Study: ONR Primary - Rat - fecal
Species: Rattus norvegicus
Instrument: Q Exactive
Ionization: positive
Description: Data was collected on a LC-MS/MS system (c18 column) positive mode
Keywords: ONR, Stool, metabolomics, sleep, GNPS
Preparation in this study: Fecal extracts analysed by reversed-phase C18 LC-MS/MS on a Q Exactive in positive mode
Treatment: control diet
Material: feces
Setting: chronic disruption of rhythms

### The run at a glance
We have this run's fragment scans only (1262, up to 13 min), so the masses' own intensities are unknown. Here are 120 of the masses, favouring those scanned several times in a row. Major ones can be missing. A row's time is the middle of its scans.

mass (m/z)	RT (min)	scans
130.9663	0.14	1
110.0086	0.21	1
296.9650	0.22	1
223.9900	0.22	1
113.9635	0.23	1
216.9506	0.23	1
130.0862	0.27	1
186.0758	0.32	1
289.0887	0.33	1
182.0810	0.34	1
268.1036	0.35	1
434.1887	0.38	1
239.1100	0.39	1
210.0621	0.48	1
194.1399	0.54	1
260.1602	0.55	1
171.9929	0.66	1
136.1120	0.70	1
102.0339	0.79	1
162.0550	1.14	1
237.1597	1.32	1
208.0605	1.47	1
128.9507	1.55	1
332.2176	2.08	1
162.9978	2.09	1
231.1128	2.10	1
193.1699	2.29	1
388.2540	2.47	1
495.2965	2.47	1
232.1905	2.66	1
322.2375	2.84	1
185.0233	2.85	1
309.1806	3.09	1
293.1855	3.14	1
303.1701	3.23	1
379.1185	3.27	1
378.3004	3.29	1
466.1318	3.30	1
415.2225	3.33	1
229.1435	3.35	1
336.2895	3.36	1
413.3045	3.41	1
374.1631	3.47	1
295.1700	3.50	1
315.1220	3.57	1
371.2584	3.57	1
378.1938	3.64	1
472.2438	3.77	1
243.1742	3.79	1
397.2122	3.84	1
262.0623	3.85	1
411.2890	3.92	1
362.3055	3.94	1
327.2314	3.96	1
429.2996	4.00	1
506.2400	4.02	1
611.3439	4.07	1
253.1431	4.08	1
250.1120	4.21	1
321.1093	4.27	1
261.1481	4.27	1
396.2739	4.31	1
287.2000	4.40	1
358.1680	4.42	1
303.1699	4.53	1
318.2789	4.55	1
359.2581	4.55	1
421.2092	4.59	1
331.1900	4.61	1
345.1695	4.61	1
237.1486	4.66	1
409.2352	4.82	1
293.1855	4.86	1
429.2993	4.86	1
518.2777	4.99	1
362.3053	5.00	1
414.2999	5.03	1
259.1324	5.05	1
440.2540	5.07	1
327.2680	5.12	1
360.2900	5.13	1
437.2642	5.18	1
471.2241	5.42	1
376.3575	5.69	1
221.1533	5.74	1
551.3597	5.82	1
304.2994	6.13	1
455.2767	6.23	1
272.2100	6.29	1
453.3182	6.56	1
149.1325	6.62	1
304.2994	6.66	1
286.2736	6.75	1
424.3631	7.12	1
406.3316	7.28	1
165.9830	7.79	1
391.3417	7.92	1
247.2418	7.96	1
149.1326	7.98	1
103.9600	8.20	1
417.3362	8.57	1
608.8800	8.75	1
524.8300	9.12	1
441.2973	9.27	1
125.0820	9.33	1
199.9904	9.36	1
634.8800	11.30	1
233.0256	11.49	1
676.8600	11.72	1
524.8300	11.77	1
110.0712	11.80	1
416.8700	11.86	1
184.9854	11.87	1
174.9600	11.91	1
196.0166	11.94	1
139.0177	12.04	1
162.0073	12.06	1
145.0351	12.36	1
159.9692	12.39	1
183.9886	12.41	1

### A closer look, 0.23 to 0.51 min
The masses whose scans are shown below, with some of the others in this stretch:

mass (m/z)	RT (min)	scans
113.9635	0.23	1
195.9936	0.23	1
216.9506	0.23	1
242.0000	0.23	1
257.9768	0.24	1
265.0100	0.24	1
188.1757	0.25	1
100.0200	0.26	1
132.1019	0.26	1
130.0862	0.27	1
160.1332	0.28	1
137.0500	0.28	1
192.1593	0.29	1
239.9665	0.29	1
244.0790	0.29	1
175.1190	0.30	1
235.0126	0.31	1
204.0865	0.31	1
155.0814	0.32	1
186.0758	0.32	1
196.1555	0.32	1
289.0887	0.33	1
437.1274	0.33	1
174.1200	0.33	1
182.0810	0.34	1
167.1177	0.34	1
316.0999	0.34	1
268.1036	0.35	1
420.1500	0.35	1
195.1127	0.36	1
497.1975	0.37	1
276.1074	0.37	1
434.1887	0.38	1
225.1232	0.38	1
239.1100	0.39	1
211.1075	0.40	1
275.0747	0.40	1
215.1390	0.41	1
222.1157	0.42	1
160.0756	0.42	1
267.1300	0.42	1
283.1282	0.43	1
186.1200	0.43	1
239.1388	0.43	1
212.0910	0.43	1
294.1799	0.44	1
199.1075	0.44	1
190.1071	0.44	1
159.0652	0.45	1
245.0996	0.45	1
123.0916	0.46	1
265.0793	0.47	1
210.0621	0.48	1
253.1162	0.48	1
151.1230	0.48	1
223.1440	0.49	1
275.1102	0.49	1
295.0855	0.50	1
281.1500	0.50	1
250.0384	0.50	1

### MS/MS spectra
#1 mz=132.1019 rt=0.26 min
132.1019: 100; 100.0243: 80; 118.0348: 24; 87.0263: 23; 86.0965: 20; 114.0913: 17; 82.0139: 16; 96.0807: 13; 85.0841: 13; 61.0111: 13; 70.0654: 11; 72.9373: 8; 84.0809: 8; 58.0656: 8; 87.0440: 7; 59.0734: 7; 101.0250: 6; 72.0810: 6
Likely formula C6H13NO2 ([M+H]+, ion C6H14NO2+). Much of the strong signal is not assigned to this ion.

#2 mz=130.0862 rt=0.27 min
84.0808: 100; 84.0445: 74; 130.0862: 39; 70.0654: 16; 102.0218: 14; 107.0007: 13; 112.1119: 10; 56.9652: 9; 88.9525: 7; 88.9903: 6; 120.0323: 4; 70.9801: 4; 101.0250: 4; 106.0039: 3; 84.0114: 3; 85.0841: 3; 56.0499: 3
Tentatively Pipecolic acid, O=C(O)C1CCCCN1 (C6H11NO2, [M+H]+). Likely class: Carboxylic acids and derivatives. This scan alone may not settle the call.
Chance of each structure for C6H11NO2 [M+H]+: Pipecolic acid, O=C(O)C1CCCCN1 57%; other 43%
Peak assignments: 70.0654 C4H8N+ (loss of C2H4O2); 84.0445 C4H6NO+ (loss of C2H6O); 84.0808 C5H10N+ (loss of CH2O2); 130.0862 C6H12NO2+ (precursor)

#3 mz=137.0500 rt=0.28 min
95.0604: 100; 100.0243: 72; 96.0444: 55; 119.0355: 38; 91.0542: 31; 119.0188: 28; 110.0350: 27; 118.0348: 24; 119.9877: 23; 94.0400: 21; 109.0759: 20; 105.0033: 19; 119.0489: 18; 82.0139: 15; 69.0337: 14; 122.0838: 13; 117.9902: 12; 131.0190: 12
No confident match or formula.

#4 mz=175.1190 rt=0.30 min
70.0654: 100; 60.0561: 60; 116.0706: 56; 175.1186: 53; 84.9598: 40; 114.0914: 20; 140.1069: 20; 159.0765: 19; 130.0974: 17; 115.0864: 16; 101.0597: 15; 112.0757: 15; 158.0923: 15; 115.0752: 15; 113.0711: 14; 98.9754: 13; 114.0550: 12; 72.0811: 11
Ion formula C6H15N4O2+; adduct and structure open. Likely class: Carboxylic acids and derivatives.
Peak assignments: 70.0654 C4H8N+ (loss of C2H7N3O2); 72.0811 C4H10N+ (loss of C2H5N3O2); 113.0711 C5H9N2O+ (loss of CH6N2O); 114.0550 C5H8NO2+ (loss of CH7N3); 115.0864 C5H11N2O+ (loss of CH4N2O); 116.0706 C5H10NO2+ (loss of CH5N3); 130.0974 C5H12N3O+ (loss of CH3NO); 158.0923 C6H12N3O2+ (loss of NH3); 175.1186 C6H15N4O2+ (precursor)

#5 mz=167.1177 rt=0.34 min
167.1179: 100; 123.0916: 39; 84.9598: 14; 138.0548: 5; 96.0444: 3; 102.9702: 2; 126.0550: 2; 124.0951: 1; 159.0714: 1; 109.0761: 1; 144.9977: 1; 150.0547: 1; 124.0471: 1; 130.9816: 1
Ion formula C9H15N2O+; adduct and structure open. This scan alone may not settle the call.
Peak assignments: 96.0444 C5H6NO+ (loss of C4H9N); 123.0916 C7H11N2+ (loss of C2H4O); 167.1179 C9H15N2O+ (precursor)

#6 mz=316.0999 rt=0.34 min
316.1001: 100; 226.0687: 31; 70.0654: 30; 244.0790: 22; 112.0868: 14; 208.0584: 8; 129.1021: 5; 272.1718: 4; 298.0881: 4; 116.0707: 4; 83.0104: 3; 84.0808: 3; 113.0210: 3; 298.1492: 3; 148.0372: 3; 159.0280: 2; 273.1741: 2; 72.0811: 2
[M+Na]+ of C11H19NO8; probably N-Acetylmuramic Acid, CC(=O)NC1C(O)OC(CO)C(O)C1OC(C)C(=O)O or a near isomer. Likely class: Organooxygen compounds.
Chance of each structure for C11H19NO8 [M+Na]+: N-Acetylmuramic Acid, CC(=O)NC1C(O)OC(CO)C(O)C1OC(C)C(=O)O 51%; CC(=O)NC1C(O)OC(CO)C(O)C1OC(=O)C(C)O 3%; other 46%
Peak assignments: 70.0654 C4H8N+; 72.0811 C4H10N+; 83.0104 C2H4NaO2+; 84.0808 C5H10N+; 113.0210 C3H6NaO3+; 116.0707 C5H10NO2+; 148.0372 C6H7NNaO2+ (loss of C5H12O6); 159.0280 C6H7O5+ (loss of C5H12NNaO3); 208.0584 C8H11NNaO4+ (loss of C3H8O4); 226.0687 C8H13NNaO5+ (loss of C3H6O3); 244.0790 C8H15NNaO6+ (loss of C3H4O2); 316.1001 C11H19NNaO8+ (precursor)

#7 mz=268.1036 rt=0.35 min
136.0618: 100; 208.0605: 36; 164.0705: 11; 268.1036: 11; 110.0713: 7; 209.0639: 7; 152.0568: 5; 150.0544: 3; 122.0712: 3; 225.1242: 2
Likely Adenosine, Nc1ncnc2c1ncn2C1OC(CO)C(O)C1O (C10H13N5O4, [M+H]+). Likely class: Purine nucleosides.
Chance of each structure for C10H13N5O4 [M+H]+: Adenosine, Nc1ncnc2c1ncn2C1OC(CO)C(O)C1O 72%; other 28%
Peak assignments: 110.0713 C5H8N3+ (loss of C5H6N2O4); 136.0618 C5H6N5+ protonated adenine; 152.0568 C5H6N5O+ (loss of C5H8O3); 268.1036 C10H14N5O4+ (precursor)

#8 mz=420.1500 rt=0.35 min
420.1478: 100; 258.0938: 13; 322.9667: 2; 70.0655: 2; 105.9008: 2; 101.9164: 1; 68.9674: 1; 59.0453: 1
Tentative formulas, best first: C17H26NO11+, score 0.33. By mass alone: 70.0655 C4H8N+.

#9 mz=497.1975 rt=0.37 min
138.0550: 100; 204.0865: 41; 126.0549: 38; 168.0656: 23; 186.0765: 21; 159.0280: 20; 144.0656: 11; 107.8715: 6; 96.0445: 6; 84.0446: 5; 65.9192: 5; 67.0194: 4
(NAG)(NAM)-None, C19H32N2O13, [M+H]+, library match (level 2). SMILES CC(=O)NC1C(OC2C(CO)OC(O)C(NC(C)=O)C2OC(C)C(=O)O)OC(CO)C(O)C1O Stereochemistry is not determined. (Organooxygen compounds).
Peak assignments: 126.0549 C6H8NO2+; 138.0550 C7H8NO2+; 144.0656 C6H10NO3+; 168.0656 C8H10NO3+; 186.0765 C8H12NO4+; 204.0865 C8H14NO5+ HexNAc oxonium

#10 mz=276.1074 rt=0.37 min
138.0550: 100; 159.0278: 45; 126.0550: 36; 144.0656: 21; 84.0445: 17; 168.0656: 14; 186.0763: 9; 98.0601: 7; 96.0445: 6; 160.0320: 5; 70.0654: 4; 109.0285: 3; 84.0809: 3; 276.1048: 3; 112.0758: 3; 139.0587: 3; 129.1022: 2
Comes out with scan 6, and together they fit one molecule, C11H19NO8, as [M+Na]+ there and [M+H-H2O]+ here. Likely N-Acetylmuramic Acid, CC(=O)NC1C(O)OC(CO)C(O)C1OC(C)C(=O)O (C11H19NO8, [M+H-H2O]+). Likely class: Organooxygen compounds.
Chance of each structure: N-Acetylmuramic Acid, CC(=O)NC1C(O)OC(CO)C(O)C1OC(C)C(=O)O as [M+H-H2O]+ 72%; CC(O)=NC1C2OCC(O2)C(O)C1OC(C)C(=O)O as [M+H]+ 17%; other 11%
Peak assignments: 84.0445 C4H6NO+ (loss of C7H12O6); 96.0445 C5H6NO+ (loss of C6H12O6); 98.0601 C5H8NO+ (loss of C6H10O6); 126.0550 C6H8NO2+ (loss of C5H10O5); 138.0550 C7H8NO2+ (loss of C4H10O5); 144.0656 C6H10NO3+ (loss of C5H8O4); 168.0656 C8H10NO3+ (loss of C3H8O4); 186.0763 C8H12NO4+ (loss of C3H6O3); 276.1048 C11H18NO7+ (precursor)

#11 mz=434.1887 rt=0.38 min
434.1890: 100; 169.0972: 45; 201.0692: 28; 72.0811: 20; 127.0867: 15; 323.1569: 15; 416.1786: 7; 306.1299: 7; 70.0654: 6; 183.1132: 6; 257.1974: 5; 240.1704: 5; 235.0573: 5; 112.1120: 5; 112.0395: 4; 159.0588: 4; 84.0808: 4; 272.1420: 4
Likely formula C17H31N5O4S2 ([M+H]+, ion C17H32N5O4S2+). Likely class: Carboxylic acids and derivatives.
Peak assignments: 70.0654 C4H8N+; 72.0811 C4H10N+; 84.0808 C5H10N+; 112.0395 C5H6NO2+; 112.1120 C7H14N+; 127.0867 C6H11N2O+; 159.0588 C6H11N2OS+; 169.0972 C8H13N2O2+; 183.1132 C9H15N2O2+; 240.1704 C12H22N3O2+ (loss of C5H10N2O2S2); 257.1974 C12H25N4O2+ (loss of C5H7NO2S2); 272.1420 C12H22N3O2S+ (loss of C5H10N2O2S); 306.1299 C12H24N3O2S2+ (loss of C5H8N2O2); 323.1569 C12H27N4O2S2+ (loss of C5H5NO2); 416.1786 C17H30N5O3S2+ (loss of H2O); 434.1890 C17H32N5O4S2+ (precursor)

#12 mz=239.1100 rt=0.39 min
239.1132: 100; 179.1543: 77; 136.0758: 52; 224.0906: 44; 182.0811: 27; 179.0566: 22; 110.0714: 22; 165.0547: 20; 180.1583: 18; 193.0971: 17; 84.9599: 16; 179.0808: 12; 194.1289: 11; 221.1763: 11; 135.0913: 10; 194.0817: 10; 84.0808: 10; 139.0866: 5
By mass alone: 139.0866 C7H11N2O+, 110.0714 C5H8N3+, 84.0808 C5H10N+.

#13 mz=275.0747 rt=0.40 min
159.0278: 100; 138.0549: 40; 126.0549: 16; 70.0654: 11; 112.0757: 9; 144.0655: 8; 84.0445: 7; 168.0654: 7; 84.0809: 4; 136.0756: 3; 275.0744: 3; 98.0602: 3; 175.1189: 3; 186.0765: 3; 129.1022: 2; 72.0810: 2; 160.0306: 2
Likely Deoxyinosine, O=c1[nH]cnc2c1ncn2C1CC(O)C(CO)O1 (C10H12N4O4, [M+Na]+). Likely class: Purine nucleosides.
Chance of each structure for C10H12N4O4 [M+Na]+: Deoxyinosine, O=c1[nH]cnc2c1ncn2C1CC(O)C(CO)O1 71%; other 29%
Peak assignments: 70.0654 C4H8N+; 84.0445 C4H6NO+ (loss of C6H6N3NaO3); 112.0757 C6H10NO+ (loss of C4H2N3NaO3); 126.0549 C6H8NO2+ (loss of C4H4N3NaO2); 138.0549 C7H8NO2+ (loss of C3H4N3NaO2); 144.0655 C6H10NO3+ (loss of C4H2N3NaO); 159.0278 C5H4N4NaO+ (loss of C5H8O3); 168.0654 C8H10NO3+ (loss of C2H2N3NaO); 275.0744 C10H12N4NaO4+ (precursor)

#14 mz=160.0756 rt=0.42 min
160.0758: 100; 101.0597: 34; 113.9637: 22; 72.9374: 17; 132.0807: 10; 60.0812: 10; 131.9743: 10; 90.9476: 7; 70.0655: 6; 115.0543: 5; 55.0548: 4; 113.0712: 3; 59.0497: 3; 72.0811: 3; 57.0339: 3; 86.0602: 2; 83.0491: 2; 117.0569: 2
Ion formula probably C10H10NO+.

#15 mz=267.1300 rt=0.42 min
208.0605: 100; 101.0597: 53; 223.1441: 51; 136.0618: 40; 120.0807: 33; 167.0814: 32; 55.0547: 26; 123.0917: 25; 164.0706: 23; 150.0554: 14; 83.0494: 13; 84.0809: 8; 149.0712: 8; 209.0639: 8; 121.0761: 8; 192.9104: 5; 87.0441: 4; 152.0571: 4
By mass alone: 136.0618 C5H6N5+, 123.0917 C7H11N2+, 101.0597 C5H9O2+, 84.0809 C5H10N+, 83.0494 C5H7O+, 55.0547 C4H7+.

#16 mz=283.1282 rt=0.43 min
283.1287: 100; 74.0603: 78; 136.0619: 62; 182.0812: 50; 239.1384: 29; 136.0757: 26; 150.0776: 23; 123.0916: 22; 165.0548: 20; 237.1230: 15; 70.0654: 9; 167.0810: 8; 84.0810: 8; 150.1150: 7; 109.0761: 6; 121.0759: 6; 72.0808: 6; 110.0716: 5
[M+H]+ of C13H18N2O5; probably Thr-Tyr, CC(O)C(N)C(=O)NC(Cc1ccc(O)cc1)C(=O)O or a near isomer. Likely class: Carboxylic acids and derivatives.
Peak assignments: 70.0654 C4H8N+; 72.0808 C4H10N+; 74.0603 C3H8NO+; 84.0810 C5H10N+ (loss of C8H9NO5); 109.0761 C6H9N2+ (loss of C7H10O5); 121.0759 C7H9N2+ (loss of C6H10O5); 123.0916 C7H11N2+ (loss of C6H8O5); 136.0757 C8H10NO+ (loss of C5H9NO4); 165.0548 C9H9O3+ (loss of C4H10N2O2); 167.0810 C8H11N2O2+ (loss of C5H8O3); 182.0812 C9H12NO3+ (loss of C4H7NO2); 237.1230 C12H17N2O3+ (loss of CH2O2); 239.1384 C12H19N2O3+ (loss of CO2); 283.1287 C13H19N2O5+ (precursor)

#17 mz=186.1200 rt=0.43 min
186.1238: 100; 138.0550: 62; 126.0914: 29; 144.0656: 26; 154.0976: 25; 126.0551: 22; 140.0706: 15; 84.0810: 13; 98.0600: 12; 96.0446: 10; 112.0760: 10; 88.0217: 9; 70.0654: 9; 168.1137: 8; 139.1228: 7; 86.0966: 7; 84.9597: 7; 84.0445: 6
By mass alone: 139.1228 C8H15N2+, 86.0966 C5H12N+.

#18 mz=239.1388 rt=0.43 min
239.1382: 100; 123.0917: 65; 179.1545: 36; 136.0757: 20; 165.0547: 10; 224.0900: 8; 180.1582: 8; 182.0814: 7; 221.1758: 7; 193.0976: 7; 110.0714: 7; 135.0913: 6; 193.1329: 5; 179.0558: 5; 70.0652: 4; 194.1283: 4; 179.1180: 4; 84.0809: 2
Tentatively NCCCNC(Cc1ccc(O)cc1)C(=O)O or a related isomer (C12H18N2O3, [M+H]+).
Chance of each structure for C12H18N2O3 [M+H]+: NCCCNC(Cc1ccc(O)cc1)C(=O)O 38%; other 62%
Peak assignments: 70.0652 C4H8N+ (loss of C8H11NO3); 123.0917 C7H11N2+ (loss of C5H8O3); 135.0913 C8H11N2+ (loss of C4H8O3); 136.0757 C8H10NO+ (loss of C4H9NO2); 165.0547 C9H9O3+ (loss of C3H10N2); 179.1180 C10H15N2O+ (loss of C2H4O2); 182.0814 C9H12NO3+ (loss of C3H7N); 193.0976 C10H13N2O2+ (loss of C2H6O); 193.1329 C11H17N2O+ (loss of CH2O2); 239.1382 C12H19N2O3+ (precursor)

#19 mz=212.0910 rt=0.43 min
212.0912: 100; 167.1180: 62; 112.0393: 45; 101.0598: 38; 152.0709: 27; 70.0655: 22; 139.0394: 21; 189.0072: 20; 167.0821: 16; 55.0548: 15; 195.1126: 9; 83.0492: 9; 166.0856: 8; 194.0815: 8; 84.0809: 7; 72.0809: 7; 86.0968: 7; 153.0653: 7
Likely formula C10H13NO4 ([M+H]+, ion C10H14NO4+).
Peak assignments: 55.0548 C4H7+ (loss of C6H7NO4); 70.0655 C4H8N+ (loss of C6H6O4); 72.0809 C4H10N+ (loss of C6H4O4); 83.0492 C5H7O+ (loss of C5H7NO3); 84.0809 C5H10N+ (loss of C5H4O4); 101.0598 C5H9O2+ (loss of C5H5NO2); 112.0393 C5H6NO2+ (loss of C5H8O2); 139.0394 C7H7O3+ (loss of C3H7NO); 152.0709 C8H10NO2+ (loss of C2H4O2); 166.0856 C9H12NO2+ (loss of CH2O2); 194.0815 C10H12NO3+ (loss of H2O); 212.0912 C10H14NO4+ (precursor)

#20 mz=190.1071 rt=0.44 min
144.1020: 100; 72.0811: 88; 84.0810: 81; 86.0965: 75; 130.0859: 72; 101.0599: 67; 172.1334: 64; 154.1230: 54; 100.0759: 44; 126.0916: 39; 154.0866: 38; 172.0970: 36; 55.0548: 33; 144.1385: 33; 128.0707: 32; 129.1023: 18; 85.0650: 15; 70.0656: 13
Ion formula C8H16NO4+; adduct and structure open. Likely class: Carboxylic acids and derivatives.
Peak assignments: 55.0548 C4H7+ (loss of C4H9NO4); 70.0656 C4H8N+ (loss of C4H8O4); 72.0811 C4H10N+ (loss of C4H6O4); 84.0810 C5H10N+ (loss of C3H6O4); 85.0650 C5H9O+ (loss of C3H7NO3); 86.0965 C5H12N+ (loss of C3H4O4); 100.0759 C5H10NO+ (loss of C3H6O3); 101.0599 C5H9O2+ (loss of C3H7NO2); 126.0916 C7H12NO+ (loss of CH2O2 + H2O); 128.0707 C6H10NO2+ (loss of C2H6O2); 130.0859 C6H12NO2+ (loss of C2H4O2); 144.1020 C7H14NO2+ (loss of CH2O2); 154.0866 C8H12NO2+ (loss of 2 H2O); 172.0970 C8H14NO3+ (loss of H2O)

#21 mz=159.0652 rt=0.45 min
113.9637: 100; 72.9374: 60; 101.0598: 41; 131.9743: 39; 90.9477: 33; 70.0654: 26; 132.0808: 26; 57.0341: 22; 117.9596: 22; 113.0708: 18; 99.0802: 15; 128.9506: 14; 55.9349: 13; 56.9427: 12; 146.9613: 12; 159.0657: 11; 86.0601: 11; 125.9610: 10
By mass alone: 113.0708 C5H9N2O+, 101.0598 C5H9O2+, 99.0802 C6H11O+, 86.0601 C4H8NO+, 57.0341 C3H5O+.

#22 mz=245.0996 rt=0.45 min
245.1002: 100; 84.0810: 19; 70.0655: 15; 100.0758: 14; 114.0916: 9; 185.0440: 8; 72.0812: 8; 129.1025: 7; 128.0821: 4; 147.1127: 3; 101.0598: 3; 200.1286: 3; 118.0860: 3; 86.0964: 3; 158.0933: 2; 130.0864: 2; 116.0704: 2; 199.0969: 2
Tentative formulas, best first: C7H13N6O4+, score 0.36. By mass alone: 129.1025 C6H13N2O+, 128.0821 C5H10N3O+, 116.0704 C5H10NO2+, 114.0916 C6H12NO+, 101.0598 C5H9O2+, 100.0758 C5H10NO+, 86.0964 C5H12N+, 84.0810 C5H10N+, 72.0812 C4H10N+, 70.0655 C4H8N+.

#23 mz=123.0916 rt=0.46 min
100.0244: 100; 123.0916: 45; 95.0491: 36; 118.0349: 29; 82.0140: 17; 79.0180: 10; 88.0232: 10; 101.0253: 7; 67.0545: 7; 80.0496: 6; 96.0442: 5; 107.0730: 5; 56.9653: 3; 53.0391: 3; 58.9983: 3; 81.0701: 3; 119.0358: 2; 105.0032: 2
Ion formula probably C7H11N2+. This scan alone may not settle the call. Much of the strong signal is not assigned to this ion.

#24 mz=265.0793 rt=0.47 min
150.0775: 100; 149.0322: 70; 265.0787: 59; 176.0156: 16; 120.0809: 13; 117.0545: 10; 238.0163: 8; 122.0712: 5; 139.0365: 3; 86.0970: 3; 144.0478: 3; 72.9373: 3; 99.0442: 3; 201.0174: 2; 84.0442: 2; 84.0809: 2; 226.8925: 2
Likely Thymidine, Cc1cn(C2CC(O)C(CO)O2)c(=O)[nH]c1=O (C10H14N2O5, [M+Na]+).

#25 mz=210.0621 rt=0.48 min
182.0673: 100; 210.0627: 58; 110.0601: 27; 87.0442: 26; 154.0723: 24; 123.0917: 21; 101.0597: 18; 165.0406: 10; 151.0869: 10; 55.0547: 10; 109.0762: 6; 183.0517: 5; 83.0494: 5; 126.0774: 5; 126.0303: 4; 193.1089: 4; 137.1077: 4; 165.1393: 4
Likely formula C7H7N5O3 ([M+H]+, ion C7H8N5O3+).
Chance of each structure for C7H7N5O3 [M+H]+: 2-amino-8-methyl-3,5-dihydropteridine-4,6,7-trione, Cn1c(=O)c(=O)[nH]c2c(=O)[nH]c(N)nc21 19%; 2-amino-3-methyl-5,8-dihydropteridine-4,6,7-trione, Cn1c(N)nc2[nH]c(=O)c(=O)[nH]c2c1=O 8%; Taylorflavin A, Cn1nc2[nH]c(=O)n(C)c(=O)c2nc1=O 3%; other 70%
Peak assignments: 55.0547 C4H7+ (loss of C3HN5O3); 87.0442 C4H7O2+ (loss of C3HN5O); 126.0303 C4H4N3O2+ (loss of C3H4N2O); 154.0723 C5H8N5O+ (loss of C2O2); 165.0406 C6H5N4O2+ (loss of CH3NO); 182.0673 C6H8N5O2+ (loss of CO); 183.0517 C6H7N4O3+ (loss of HCN); 210.0627 C7H8N5O3+ (precursor)

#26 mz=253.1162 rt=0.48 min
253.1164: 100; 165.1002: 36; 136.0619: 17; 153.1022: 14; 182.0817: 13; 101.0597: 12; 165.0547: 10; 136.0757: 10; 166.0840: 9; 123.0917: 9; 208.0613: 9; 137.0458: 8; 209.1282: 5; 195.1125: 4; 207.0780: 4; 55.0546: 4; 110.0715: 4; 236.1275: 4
Tentatively N,N'-Diacetyl-lysine, CC(=O)NCCCCC(NC(C)=O)C(=O)O (C10H18N2O4, [M+Na]+). Likely class: Carboxylic acids and derivatives. This ion alone may not settle the call.
Peak assignments: 55.0546 C4H7+ (loss of C6H11N2NaO4); 101.0597 C5H9O2+ (loss of C5H9N2NaO2); 123.0917 C7H11N2+ (loss of C3H7NaO4); 136.0757 C8H10NO+; 153.1022 C8H13N2O+ (loss of C2H5NaO3); 165.0547 C9H9O3+; 165.1002 C7H14N2NaO+ (loss of C3H4O3); 166.0840 C7H13NNaO2+ (loss of C3H5NO2); 182.0817 C9H12NO3+; 195.1125 C10H15N2O2+; 253.1164 C10H18N2NaO4+ (precursor)

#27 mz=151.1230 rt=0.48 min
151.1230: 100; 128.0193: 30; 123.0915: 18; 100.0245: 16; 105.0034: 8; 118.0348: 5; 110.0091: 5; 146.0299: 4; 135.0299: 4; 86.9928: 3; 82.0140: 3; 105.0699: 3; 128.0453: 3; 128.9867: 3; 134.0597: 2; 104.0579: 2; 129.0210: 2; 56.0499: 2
Ion formula C9H15N2+; adduct and structure open. This scan alone may not settle the call.

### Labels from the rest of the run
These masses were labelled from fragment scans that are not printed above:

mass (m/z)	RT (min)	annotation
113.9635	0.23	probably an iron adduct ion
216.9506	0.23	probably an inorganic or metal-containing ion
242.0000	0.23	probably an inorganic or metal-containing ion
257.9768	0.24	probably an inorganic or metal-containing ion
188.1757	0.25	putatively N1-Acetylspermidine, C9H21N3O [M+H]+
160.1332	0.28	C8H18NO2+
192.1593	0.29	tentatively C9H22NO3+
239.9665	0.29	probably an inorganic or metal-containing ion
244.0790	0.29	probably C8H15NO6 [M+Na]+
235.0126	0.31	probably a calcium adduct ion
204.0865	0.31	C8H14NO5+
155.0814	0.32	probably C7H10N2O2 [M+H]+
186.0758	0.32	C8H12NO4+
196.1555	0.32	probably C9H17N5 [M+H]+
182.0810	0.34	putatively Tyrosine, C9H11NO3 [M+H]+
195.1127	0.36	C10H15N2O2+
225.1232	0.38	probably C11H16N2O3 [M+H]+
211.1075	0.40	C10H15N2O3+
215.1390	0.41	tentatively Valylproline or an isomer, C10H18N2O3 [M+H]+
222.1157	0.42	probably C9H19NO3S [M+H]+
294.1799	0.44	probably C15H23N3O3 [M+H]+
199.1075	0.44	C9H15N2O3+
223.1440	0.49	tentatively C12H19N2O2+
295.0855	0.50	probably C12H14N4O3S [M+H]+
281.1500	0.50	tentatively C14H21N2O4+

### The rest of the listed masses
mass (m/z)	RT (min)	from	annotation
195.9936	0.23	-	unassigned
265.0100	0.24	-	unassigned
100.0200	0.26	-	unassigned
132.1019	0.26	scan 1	probably C6H13NO2 [M+H]+ (the spectrum may be mixed)
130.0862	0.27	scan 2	tentatively Pipecolic acid, C6H11NO2 [M+H]+
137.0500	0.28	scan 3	unassigned
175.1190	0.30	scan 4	C6H15N4O2+
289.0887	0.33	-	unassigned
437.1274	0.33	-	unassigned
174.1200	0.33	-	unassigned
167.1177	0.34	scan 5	probably C9H15N2O+
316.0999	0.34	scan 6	likely N-Acetylmuramic Acid or an isomer, C11H19NO8 [M+Na]+
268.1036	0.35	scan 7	likely Adenosine, C10H13N5O4 [M+H]+
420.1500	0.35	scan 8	unassigned
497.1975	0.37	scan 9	putatively (NAG)(NAM)-None, C19H32N2O13 [M+H]+
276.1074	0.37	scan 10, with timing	probably [M+H-H2O]+ of the molecule that gives 316.0999 (likely N-Acetylmuramic Acid or an isomer)
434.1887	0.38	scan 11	probably C17H31N5O4S2 [M+H]+
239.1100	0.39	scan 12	unassigned
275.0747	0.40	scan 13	likely Deoxyinosine, C10H12N4O4 [M+Na]+
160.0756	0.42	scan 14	tentatively C10H10NO+
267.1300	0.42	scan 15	unassigned
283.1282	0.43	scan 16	likely Thr-Tyr or an isomer, C13H18N2O5 [M+H]+
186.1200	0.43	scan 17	unassigned
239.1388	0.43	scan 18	tentatively NCCCNC(Cc1ccc(O)cc1)C(=O)O or an isomer, C12H18N2O3 [M+H]+
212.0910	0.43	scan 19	probably C10H13NO4 [M+H]+
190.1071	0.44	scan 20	C8H16NO4+
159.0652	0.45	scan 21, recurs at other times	unassigned (perhaps background, or a peak's tail)
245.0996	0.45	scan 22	unassigned
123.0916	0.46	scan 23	tentatively C7H11N2+ (the spectrum may be mixed)
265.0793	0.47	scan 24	likely Thymidine, C10H14N2O5 [M+Na]+
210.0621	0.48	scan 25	probably C7H7N5O3 [M+H]+
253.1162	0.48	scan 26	tentatively N,N'-Diacetyl-lysine, C10H18N2O4 [M+Na]+
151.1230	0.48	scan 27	probably C9H15N2+
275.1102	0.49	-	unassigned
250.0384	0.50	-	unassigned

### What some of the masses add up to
- At 0.34 min, 2 masses probably come from one molecule, likely N-Acetylmuramic Acid or an isomer (C11H19NO8): 316.0999 [M+Na]+ and 276.1074 [M+H-H2O]+.